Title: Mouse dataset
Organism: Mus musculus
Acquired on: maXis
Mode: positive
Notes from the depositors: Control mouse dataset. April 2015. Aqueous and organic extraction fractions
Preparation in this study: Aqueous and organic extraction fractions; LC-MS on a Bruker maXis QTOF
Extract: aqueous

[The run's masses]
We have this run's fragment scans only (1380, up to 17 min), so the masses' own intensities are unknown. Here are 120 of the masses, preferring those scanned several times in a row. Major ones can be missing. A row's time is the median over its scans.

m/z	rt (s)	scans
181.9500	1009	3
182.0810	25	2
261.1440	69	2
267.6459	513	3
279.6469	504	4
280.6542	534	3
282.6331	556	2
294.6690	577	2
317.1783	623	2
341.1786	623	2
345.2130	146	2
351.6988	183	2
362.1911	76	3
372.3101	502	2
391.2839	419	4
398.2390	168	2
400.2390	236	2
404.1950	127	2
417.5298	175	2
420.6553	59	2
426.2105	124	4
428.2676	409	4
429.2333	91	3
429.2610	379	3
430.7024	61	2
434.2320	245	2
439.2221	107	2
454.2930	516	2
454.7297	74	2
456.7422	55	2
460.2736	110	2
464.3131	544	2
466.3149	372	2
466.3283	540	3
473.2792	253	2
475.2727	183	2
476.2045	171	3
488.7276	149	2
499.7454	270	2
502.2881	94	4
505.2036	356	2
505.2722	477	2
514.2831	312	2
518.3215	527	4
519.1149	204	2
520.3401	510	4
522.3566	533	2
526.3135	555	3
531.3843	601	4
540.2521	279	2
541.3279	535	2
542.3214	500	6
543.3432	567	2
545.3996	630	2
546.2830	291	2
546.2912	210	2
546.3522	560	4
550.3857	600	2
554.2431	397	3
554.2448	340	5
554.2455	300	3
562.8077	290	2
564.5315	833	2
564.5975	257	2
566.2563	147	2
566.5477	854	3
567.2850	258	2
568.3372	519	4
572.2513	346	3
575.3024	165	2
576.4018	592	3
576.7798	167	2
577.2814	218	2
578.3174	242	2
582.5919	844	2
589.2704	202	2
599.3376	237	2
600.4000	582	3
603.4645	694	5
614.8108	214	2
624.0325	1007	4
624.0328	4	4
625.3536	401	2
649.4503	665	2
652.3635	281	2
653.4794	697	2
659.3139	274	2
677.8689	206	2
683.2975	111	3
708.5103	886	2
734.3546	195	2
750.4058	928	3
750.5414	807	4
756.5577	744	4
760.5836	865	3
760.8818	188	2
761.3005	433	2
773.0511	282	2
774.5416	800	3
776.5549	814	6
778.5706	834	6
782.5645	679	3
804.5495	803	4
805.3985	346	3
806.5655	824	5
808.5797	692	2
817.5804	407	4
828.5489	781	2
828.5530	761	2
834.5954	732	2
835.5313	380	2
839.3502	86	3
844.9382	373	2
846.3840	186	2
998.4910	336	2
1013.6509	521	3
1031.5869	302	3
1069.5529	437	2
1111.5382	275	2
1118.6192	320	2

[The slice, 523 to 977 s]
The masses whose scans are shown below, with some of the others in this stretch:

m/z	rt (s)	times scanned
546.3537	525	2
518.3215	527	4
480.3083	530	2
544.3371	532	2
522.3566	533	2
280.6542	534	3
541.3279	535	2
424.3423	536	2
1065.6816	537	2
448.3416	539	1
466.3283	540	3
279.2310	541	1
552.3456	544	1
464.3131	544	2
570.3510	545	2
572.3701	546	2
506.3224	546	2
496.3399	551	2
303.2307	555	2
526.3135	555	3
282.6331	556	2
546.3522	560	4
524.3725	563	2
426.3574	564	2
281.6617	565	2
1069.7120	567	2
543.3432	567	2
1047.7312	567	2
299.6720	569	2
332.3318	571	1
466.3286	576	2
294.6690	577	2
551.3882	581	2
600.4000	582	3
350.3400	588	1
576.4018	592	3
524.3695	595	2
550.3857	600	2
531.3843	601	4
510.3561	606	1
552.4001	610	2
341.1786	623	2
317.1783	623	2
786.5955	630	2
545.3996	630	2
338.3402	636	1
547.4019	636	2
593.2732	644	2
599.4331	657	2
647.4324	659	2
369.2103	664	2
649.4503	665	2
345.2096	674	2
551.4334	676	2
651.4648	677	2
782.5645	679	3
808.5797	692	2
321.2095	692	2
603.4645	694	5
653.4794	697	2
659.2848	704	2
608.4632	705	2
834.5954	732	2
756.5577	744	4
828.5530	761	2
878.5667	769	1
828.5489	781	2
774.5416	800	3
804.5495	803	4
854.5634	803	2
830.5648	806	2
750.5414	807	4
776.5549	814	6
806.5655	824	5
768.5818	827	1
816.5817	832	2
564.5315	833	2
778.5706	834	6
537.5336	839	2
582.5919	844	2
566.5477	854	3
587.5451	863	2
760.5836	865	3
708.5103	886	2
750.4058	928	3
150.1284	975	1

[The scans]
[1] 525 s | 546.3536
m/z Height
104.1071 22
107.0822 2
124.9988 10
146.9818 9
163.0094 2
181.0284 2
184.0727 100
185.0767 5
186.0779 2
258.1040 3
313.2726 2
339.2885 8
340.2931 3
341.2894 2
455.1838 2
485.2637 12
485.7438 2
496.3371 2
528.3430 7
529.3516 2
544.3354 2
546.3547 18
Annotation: Likely the lipid LPC 20:3 (C28H52NO7P, [M+H]+). Confidence 0.71.
Peak formulas, by exact mass:
546.3547 C28H53NO7P+ precursor
528.3430 C28H51NO6P+ loss of H2O
339.2885 C21H39O3+
184.0727 C5H15NO4P+
124.9988 C2H6O4P+
104.1071 C5H14NO+

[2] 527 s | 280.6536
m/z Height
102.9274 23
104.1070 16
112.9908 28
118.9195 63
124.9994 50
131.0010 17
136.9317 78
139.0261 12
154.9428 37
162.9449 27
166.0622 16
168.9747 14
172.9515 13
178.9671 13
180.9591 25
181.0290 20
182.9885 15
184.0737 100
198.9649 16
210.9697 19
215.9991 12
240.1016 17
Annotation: Reads as inorganic or metal-containing ion. Confidence 0.80.

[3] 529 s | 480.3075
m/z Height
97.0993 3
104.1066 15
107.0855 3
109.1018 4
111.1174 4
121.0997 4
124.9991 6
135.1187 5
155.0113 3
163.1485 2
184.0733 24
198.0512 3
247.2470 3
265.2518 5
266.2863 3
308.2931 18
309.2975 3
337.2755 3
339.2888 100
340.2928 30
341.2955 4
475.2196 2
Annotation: The ion is C23H47NO7P+. Confidence 0.98. Class: Glycerophospholipids. A better scan would help confirm this.
Peak formulas, by exact mass:
339.2888 C21H39O3+ loss of C2H8NO4P
308.2931 C20H38NO+ loss of C3H9O6P
265.2518 C18H33O+
184.0733 C5H15NO4P+
124.9991 C2H6O4P+
104.1066 C5H14NO+

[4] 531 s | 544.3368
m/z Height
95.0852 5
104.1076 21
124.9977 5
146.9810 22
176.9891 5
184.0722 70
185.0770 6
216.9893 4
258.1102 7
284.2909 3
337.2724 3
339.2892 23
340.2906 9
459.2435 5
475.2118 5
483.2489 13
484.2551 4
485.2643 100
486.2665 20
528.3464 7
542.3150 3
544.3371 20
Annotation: Ion C26H52NNaO7P+, likely [M+Na]+ of C26H52NO7P; structure open. Confidence 0.90. Class: Glycerophospholipids.
Peak formulas, by exact mass:
544.3371 C26H52NNaO7P+ precursor
485.2643 C23H43NaO7P+ loss of C3H9N
146.9810 C2H5NaO4P+
104.1076 C5H14NO+
95.0852 C7H11+

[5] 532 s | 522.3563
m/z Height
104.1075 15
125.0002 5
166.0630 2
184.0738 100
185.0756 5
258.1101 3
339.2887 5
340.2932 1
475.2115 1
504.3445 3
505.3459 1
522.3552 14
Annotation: Comes out with scan 4, and together they fit one molecule, C26H52NO7P, as [M+Na]+ there and [M+H]+ here. lysophosphatidylcholine; LPC 18:1; C26H52NO7P; [M+H]+.
Peak formulas, by exact mass:
522.3552 C26H53NO7P+ precursor
339.2887 C21H39O3+ loss of C5H14NO4P
184.0738 C5H15NO4P+
125.0002 C2H6O4P+
104.1075 C5H14NO+

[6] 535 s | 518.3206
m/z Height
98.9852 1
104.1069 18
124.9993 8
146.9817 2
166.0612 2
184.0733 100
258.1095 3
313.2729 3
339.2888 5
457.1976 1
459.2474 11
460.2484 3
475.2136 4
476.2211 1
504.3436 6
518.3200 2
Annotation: The ion is C24H50NNaO7P+. Confidence 1.00. Class: Glycerophospholipids.
Peak formulas, by exact mass:
518.3200 C24H50NNaO7P+ precursor
459.2474 C21H41NaO7P+ loss of C3H9N
104.1069 C5H14NO+

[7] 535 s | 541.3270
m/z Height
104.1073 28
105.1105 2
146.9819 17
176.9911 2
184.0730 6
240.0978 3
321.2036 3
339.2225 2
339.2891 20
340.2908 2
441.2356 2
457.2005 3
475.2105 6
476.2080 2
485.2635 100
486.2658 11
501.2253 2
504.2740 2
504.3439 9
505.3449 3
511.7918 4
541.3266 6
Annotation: Tentative composition C24H50N2O9P+. Another ion of the same compound would help confirm this. Confidence 0.50.
Peak formulas, by exact mass:
541.3266 C24H50N2O9P+ precursor
485.2635 C20H42N2O9P+ loss of C4H8
184.0730 C5H15NO4P+
104.1073 C5H14NO+

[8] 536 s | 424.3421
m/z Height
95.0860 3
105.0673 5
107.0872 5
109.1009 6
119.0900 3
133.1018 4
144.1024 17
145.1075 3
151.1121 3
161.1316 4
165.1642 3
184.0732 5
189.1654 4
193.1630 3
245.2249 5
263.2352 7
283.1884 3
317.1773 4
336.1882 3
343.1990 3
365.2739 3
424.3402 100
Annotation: Tentative composition C25H46NO4+. Confidence 0.52.
Peak formulas, by exact mass:
424.3402 C25H46NO4+ precursor
283.1884 C16H27O4+ loss of C9H19N
263.2352 C18H31O+ loss of C7H15NO3
245.2249 C18H29+ loss of C7H17NO4
189.1654 C14H21+
165.1642 C12H21+
161.1316 C12H17+
151.1121 C10H15O+
144.1024 C7H14NO2+
133.1018 C10H13+
109.1009 C8H13+
95.0860 C7H11+

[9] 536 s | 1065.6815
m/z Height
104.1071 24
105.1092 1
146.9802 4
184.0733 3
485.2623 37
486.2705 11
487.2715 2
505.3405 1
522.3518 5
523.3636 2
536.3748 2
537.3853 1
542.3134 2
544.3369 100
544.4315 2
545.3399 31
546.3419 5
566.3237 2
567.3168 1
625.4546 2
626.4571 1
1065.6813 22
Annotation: Comes out with scan 5, and together they fit one molecule, C26H52NO7P, as [M+H]+ there and [2M+Na]+ here. That would make the ion C52H104N2NaO14P2+.

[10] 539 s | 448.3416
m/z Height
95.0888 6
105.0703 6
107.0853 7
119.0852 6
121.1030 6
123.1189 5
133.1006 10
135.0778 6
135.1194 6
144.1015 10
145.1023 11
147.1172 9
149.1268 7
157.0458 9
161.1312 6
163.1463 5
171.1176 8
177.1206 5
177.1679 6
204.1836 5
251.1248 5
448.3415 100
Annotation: Tentative composition C27H46NO4+.

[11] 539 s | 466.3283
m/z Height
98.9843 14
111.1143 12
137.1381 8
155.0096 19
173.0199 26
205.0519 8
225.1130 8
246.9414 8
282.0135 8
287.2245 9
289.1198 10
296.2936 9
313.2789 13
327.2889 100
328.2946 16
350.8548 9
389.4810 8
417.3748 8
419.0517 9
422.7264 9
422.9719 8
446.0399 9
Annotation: Tentative composition C23H49NO6P+. Confidence 0.80.
Peak formulas, by exact mass:
327.2889 C20H39O3+ loss of C3H10NO3P
296.2936 C19H38NO+ loss of C4H11O5P
173.0199 C3H10O6P+
155.0096 C3H8O5P+
98.9843 H4O4P+

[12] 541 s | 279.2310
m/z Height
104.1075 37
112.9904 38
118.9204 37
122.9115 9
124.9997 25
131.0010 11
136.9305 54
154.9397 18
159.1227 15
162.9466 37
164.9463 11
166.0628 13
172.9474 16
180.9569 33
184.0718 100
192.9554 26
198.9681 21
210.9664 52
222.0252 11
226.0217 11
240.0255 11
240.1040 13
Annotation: Fragments with one fitting formula: 104.1075 C5H14NO+.

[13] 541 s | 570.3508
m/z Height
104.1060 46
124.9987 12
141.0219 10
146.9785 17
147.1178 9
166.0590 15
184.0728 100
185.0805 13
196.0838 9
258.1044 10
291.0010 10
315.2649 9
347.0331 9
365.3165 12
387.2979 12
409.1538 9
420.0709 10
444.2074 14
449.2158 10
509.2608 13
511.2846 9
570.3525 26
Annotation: Ion C30H53NO7P+, likely [M+H]+ of C30H52NO7P; structure open. Confidence 0.73. Class: Glycerophospholipids.
Peak formulas, by exact mass:
570.3525 C30H53NO7P+ precursor
511.2846 C27H44O7P+ loss of C3H9N
365.3165 C20H46O3P+
185.0805 C9H13O4+
184.0728 C5H15NO4P+
147.1178 C11H15+
124.9987 C2H6O4P+
104.1060 C5H14NO+

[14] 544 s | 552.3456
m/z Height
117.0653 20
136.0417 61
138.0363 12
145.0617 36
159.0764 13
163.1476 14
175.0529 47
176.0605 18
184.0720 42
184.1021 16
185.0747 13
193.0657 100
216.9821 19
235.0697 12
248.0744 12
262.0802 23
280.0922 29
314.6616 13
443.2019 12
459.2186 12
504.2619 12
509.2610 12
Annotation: Tentative composition C30H51NO6P+. Another ion of the same compound would help confirm this. Confidence 0.69.
Peak formulas, by exact mass:
280.0922 C10H19NO6P+
193.0657 C14H9O+
184.0720 C5H15NO4P+
163.1476 C12H19+

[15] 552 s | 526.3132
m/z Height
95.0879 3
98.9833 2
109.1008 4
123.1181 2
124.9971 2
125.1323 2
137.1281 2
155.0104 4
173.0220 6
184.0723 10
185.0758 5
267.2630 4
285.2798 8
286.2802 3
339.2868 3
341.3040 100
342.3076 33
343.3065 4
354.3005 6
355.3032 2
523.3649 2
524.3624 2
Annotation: A weak lead: LPS 18:0, C24H48NO9P, [M+H]+. Confidence 0.58.
Peak formulas, by exact mass:
354.3005 C21H40NO3+ loss of C3H9O6P
341.3040 C21H41O3+ loss of C3H8NO6P
285.2798 C18H37O2+
184.0723 C5H15NO4P+
109.1008 C8H13+

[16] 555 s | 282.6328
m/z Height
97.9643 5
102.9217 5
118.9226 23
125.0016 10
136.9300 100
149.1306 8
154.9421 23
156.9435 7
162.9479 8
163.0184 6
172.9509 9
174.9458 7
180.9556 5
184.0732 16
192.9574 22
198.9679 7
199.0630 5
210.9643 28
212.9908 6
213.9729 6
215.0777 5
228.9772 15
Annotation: Reads as inorganic or metal-containing ion. Confidence 0.80.

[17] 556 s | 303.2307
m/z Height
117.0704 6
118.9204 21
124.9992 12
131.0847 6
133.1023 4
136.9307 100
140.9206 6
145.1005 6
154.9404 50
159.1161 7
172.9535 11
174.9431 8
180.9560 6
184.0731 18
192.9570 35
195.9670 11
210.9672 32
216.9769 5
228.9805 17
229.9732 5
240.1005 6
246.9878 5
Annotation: The ion is C20H31O2+. A better scan would help confirm this. Some main peaks are unassigned, so the spectrum may be mixed.

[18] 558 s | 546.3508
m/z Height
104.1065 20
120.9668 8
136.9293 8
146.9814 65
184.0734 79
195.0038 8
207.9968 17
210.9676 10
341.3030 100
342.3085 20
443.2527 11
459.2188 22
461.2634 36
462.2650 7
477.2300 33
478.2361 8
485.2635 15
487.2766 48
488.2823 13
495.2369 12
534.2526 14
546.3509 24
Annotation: Likely the lipid PC O-18:0 (C26H54NO7P, [M+Na]+). A better scan would help confirm this. Confidence 0.77.
Peak formulas, by exact mass:
546.3509 C26H54NNaO7P+ precursor
487.2766 C23H45NaO7P+ loss of C3H9N
461.2634 C21H43NaO7P+ loss of C5H11N
443.2527 C21H41NaO6P+ loss of C5H13NO
341.3030 C21H41O3+
207.9968 C3H8NNaO6P+
146.9814 C2H5NaO4P+
104.1065 C5H14NO+

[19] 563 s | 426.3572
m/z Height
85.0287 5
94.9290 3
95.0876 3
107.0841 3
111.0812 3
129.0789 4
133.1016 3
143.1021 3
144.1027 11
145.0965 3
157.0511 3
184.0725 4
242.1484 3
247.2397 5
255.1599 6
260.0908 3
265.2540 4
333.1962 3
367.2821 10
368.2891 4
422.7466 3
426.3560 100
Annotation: acylcarnitine; CAR 18:1; C25H47NO4; [M+H]+. Double-bond position and branching are not determined.
Peak formulas, by exact mass:
426.3560 C25H48NO4+ precursor
367.2821 C22H39O4+ loss of C3H9N
265.2540 C18H33O+ loss of C7H15NO3
255.1599 C14H23O4+ loss of C11H25N
247.2397 C18H31+ loss of C7H17NO4
144.1027 C7H14NO2+
133.1016 C10H13+
111.0812 C7H11O+
107.0841 C8H11+
85.0287 C4H5O2+

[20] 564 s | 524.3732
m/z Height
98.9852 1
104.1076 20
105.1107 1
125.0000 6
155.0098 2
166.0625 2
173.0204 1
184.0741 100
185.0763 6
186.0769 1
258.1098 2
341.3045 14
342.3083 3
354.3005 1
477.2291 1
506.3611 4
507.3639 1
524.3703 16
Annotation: Comes out with scan 18, and the two masses fit one molecule, C26H54NO7P, as [M+Na]+ there and [M+H]+ here. C26H54NO7P, seen as [M+H]+: LPC 18:0. Class: lysophosphatidylcholine.
Peak formulas, by exact mass:
524.3703 C26H55NO7P+ precursor
506.3611 C26H53NO6P+ loss of H2O
341.3045 C21H41O3+ loss of C5H14NO4P
258.1098 C8H21NO6P+
166.0625 C5H13NO3P+
125.0000 C2H6O4P+
104.1076 C5H14NO+
98.9852 H4O4P+

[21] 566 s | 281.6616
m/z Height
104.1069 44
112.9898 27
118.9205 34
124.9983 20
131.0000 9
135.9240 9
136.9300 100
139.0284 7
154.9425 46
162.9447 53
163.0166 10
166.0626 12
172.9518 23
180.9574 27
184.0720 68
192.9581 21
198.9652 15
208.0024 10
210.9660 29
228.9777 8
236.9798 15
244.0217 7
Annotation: Reads as inorganic or metal-containing ion. Confidence 0.80.

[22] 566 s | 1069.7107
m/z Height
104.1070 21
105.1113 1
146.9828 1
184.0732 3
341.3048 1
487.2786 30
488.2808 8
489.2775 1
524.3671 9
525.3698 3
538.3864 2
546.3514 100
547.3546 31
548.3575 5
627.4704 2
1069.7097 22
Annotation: The ion is C52H108N2NaO14P2+. Some main peaks are unassigned, so the spectrum may be mixed.

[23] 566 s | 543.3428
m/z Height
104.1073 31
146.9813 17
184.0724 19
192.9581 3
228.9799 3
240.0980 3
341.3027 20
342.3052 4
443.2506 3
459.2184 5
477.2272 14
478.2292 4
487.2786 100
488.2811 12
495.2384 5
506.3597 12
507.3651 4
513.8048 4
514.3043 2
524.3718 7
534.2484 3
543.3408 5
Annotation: Likely the lipid LPS 18:0 (C24H48NO9P, [M+NH4]+). Another ion of the same compound would help confirm this. Confidence 0.78.
Peak formulas, by exact mass:
543.3408 C24H52N2O9P+ precursor
487.2786 C20H44N2O9P+ loss of C4H8
341.3027 C21H41O3+
184.0724 C5H15NO4P+
104.1073 C5H14NO+

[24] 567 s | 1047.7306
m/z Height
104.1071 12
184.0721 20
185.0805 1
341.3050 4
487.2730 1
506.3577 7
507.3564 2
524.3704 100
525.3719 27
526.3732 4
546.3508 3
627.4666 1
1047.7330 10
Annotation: The ion is C52H109N2O14P2+. Some main peaks are unassigned, so the spectrum may be mixed.

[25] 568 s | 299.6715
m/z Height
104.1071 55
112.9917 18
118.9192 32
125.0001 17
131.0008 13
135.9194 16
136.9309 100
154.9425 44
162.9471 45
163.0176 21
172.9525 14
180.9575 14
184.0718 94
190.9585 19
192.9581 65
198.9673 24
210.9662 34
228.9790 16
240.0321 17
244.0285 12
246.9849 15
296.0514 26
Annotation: Reads as inorganic or metal-containing ion. Confidence 0.80.

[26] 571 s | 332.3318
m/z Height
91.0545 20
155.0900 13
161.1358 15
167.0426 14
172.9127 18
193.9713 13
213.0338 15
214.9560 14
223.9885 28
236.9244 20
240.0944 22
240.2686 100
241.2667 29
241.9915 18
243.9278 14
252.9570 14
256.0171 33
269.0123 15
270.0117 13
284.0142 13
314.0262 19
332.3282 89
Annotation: [M]+ of C23H42N; a weak lead is Benzyl-dimethyl-tetradecylammonium, CCCCCCCCCCCCCC[N+](C)(C)Cc1ccccc1 or something close to it. Some main peaks are unassigned, so the spectrum may be mixed.

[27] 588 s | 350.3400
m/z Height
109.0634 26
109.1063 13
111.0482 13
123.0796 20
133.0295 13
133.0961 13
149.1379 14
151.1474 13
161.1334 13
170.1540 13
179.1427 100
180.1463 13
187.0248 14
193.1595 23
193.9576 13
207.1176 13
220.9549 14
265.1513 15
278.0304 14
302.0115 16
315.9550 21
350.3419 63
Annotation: Fragments with one fitting formula: 133.0961 C5H13N2O2+. Tentative formulas, best first: C23H44NO+ 0.46.

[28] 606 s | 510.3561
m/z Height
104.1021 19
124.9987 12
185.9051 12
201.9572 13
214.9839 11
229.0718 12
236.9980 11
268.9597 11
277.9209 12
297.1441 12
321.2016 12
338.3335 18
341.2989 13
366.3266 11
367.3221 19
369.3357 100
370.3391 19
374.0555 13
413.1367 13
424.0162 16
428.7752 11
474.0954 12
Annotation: Tentative composition C25H53NO7P+.

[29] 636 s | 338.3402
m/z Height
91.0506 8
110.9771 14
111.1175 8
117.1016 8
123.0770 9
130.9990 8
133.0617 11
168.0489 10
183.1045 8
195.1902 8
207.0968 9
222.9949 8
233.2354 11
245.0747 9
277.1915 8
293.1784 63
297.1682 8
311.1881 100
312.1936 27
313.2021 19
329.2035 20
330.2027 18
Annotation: Fragments with one fitting formula: 117.1016 C5H13N2O+, 111.1175 C8H15+.

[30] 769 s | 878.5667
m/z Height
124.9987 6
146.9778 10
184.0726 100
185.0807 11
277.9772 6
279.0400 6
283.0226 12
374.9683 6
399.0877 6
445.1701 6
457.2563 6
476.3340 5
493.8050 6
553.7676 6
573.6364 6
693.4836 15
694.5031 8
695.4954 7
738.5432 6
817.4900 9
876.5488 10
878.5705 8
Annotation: Tentative composition C52H81NO8P+. Confidence 0.77. Class: Glycerophospholipids.
Peak formulas, by exact mass:
878.5705 C52H81NO8P+ precursor
279.0400 C13H12O5P+
185.0807 C9H13O4+
184.0726 C5H15NO4P+
124.9987 C2H6O4P+

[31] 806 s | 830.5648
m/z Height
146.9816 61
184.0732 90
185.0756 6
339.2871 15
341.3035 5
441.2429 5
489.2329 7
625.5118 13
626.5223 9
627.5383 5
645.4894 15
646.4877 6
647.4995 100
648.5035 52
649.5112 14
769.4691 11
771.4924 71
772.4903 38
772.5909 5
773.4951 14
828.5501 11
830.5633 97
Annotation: The ion is C46H82NNaO8P+. Confidence 0.94. Class: Glycerophospholipids.
Peak formulas, by exact mass:
830.5633 C46H82NNaO8P+ precursor
772.4903 C42H72NNaO8P+ loss of C4H10
771.4924 C43H73NaO8P+ loss of C3H9N
341.3035 C21H41O3+
146.9816 C2H5NaO4P+

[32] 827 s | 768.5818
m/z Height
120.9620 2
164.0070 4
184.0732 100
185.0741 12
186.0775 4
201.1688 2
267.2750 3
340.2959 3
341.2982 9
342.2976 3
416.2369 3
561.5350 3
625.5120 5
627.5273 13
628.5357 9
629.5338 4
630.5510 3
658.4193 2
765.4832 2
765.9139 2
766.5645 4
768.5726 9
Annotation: A weak lead: PC O-36:4, C44H82NO7P, [M+H]+. A better scan would help confirm this. Confidence 0.64.
Peak formulas, by exact mass:
184.0732 C5H15NO4P+

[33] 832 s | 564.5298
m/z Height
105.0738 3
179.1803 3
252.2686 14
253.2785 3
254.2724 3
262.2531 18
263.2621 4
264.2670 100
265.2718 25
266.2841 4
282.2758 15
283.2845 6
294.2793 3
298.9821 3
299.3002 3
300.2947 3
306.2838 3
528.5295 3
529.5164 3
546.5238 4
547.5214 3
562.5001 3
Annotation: [M+H]+ of C36H69NO3. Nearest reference: Cer 18:1;O2/18:1; the fit is partial. Double-bond positions are not determined. Compound class: ceramide.
Peak formulas, by exact mass:
546.5238 C36H68NO2+ loss of H2O
264.2670 C18H34N+
252.2686 C17H34N+

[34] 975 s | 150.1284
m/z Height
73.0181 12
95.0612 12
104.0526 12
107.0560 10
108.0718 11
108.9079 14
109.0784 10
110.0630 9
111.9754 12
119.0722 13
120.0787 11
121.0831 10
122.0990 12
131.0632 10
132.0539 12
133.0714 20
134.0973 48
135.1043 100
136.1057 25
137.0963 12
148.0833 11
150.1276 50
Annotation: Tentative composition C10H16N+.

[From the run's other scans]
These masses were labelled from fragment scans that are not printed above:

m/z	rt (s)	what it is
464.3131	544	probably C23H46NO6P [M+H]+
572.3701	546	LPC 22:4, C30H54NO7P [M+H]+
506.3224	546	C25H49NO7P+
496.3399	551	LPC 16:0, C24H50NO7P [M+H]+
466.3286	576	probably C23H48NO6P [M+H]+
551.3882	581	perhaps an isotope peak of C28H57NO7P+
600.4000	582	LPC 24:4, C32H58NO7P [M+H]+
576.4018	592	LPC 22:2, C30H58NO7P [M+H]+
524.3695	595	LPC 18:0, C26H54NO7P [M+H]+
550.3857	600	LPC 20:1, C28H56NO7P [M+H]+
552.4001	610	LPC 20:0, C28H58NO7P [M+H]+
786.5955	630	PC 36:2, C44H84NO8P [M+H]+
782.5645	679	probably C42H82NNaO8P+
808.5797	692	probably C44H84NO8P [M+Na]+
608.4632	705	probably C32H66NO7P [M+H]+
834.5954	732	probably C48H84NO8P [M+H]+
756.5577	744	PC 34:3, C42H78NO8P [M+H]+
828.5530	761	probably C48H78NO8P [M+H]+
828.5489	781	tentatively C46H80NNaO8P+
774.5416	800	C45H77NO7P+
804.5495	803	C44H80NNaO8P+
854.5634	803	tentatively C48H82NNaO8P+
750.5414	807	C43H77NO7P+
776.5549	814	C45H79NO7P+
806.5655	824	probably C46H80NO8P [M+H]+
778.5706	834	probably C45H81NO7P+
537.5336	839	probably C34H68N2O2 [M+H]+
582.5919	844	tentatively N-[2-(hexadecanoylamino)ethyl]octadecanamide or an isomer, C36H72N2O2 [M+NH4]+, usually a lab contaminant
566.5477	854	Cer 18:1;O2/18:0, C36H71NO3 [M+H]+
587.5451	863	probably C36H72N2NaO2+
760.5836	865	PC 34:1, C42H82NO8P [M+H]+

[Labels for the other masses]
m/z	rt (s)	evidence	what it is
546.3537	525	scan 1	likely LPC 20:3, C28H52NO7P [M+H]+
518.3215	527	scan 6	C24H50NNaO7P+
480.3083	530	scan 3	probably C23H47NO7P+
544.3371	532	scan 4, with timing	probably [M+Na]+ of the molecule that gives 522.3566 (LPC 18:1)
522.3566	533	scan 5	LPC 18:1, C26H52NO7P [M+H]+
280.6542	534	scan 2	probably an inorganic or metal-containing ion
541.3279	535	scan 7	tentatively C24H50N2O9P+
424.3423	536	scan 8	tentatively C25H46NO4+
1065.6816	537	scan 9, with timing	probably [2M+Na]+ of the molecule that gives 522.3566 (LPC 18:1)
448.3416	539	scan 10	tentatively C27H46NO4+
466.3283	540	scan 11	tentatively C23H49NO6P+
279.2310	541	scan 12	unassigned
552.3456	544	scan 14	tentatively C30H51NO6P+
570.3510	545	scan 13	probably C30H52NO7P [M+H]+
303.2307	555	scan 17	probably C20H31O2+ (the spectrum may be mixed)
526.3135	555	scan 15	tentatively LPS 18:0, C24H48NO9P [M+H]+
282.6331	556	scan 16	probably an inorganic or metal-containing ion
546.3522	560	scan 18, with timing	probably [M+Na]+ of the molecule that gives 524.3725 (putatively LPC 18:0)
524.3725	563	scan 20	putatively LPC 18:0, C26H54NO7P [M+H]+
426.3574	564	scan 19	CAR 18:1, C25H47NO4 [M+H]+
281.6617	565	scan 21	probably an inorganic or metal-containing ion
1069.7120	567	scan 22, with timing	probably [2M+Na]+ of the molecule that gives 524.3725 (putatively LPC 18:0)
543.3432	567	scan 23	likely LPS 18:0, C24H48NO9P [M+NH4]+
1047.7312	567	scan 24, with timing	probably [2M+H]+ of the molecule that gives 524.3725 (putatively LPC 18:0)
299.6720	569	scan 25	probably an inorganic or metal-containing ion
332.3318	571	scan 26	tentatively Benzyl-dimethyl-tetradecylammonium or an isomer, C23H42N [M]+ (the spectrum may be mixed), usually a lab contaminant
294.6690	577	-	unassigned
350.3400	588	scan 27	unassigned
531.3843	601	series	likely a PEG-type polymer or detergent, one of a series 44.026 Da apart in neutral mass
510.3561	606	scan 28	tentatively C25H53NO7P+
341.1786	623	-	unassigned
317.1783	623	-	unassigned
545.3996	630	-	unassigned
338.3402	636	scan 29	unassigned
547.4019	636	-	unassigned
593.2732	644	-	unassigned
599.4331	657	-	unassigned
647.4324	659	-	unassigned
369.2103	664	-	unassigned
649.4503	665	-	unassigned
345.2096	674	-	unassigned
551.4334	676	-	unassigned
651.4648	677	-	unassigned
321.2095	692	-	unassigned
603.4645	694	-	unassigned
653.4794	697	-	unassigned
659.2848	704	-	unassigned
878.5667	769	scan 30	tentatively C52H81NO8P+
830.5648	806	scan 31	C46H82NNaO8P+
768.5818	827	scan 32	tentatively PC O-36:4, C44H82NO7P [M+H]+
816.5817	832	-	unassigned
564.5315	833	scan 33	tentatively Cer 18:1;O2/18:1 or an isomer, C36H69NO3 [M+H]+
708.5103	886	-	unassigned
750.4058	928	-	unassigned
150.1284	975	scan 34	tentatively C10H16N+

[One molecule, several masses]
- At 533 s, 3 masses probably come from one molecule, LPC 18:1 (C26H52NO7P): 522.3566 [M+H]+, 544.3371 [M+Na]+ and 1065.6816 [2M+Na]+.
- At 563 s, 4 masses probably come from one molecule, putatively LPC 18:0 (C26H54NO7P): 524.3725 [M+H]+, 546.3522 [M+Na]+, 1047.7312 [2M+H]+ and 1069.7120 [2M+Na]+.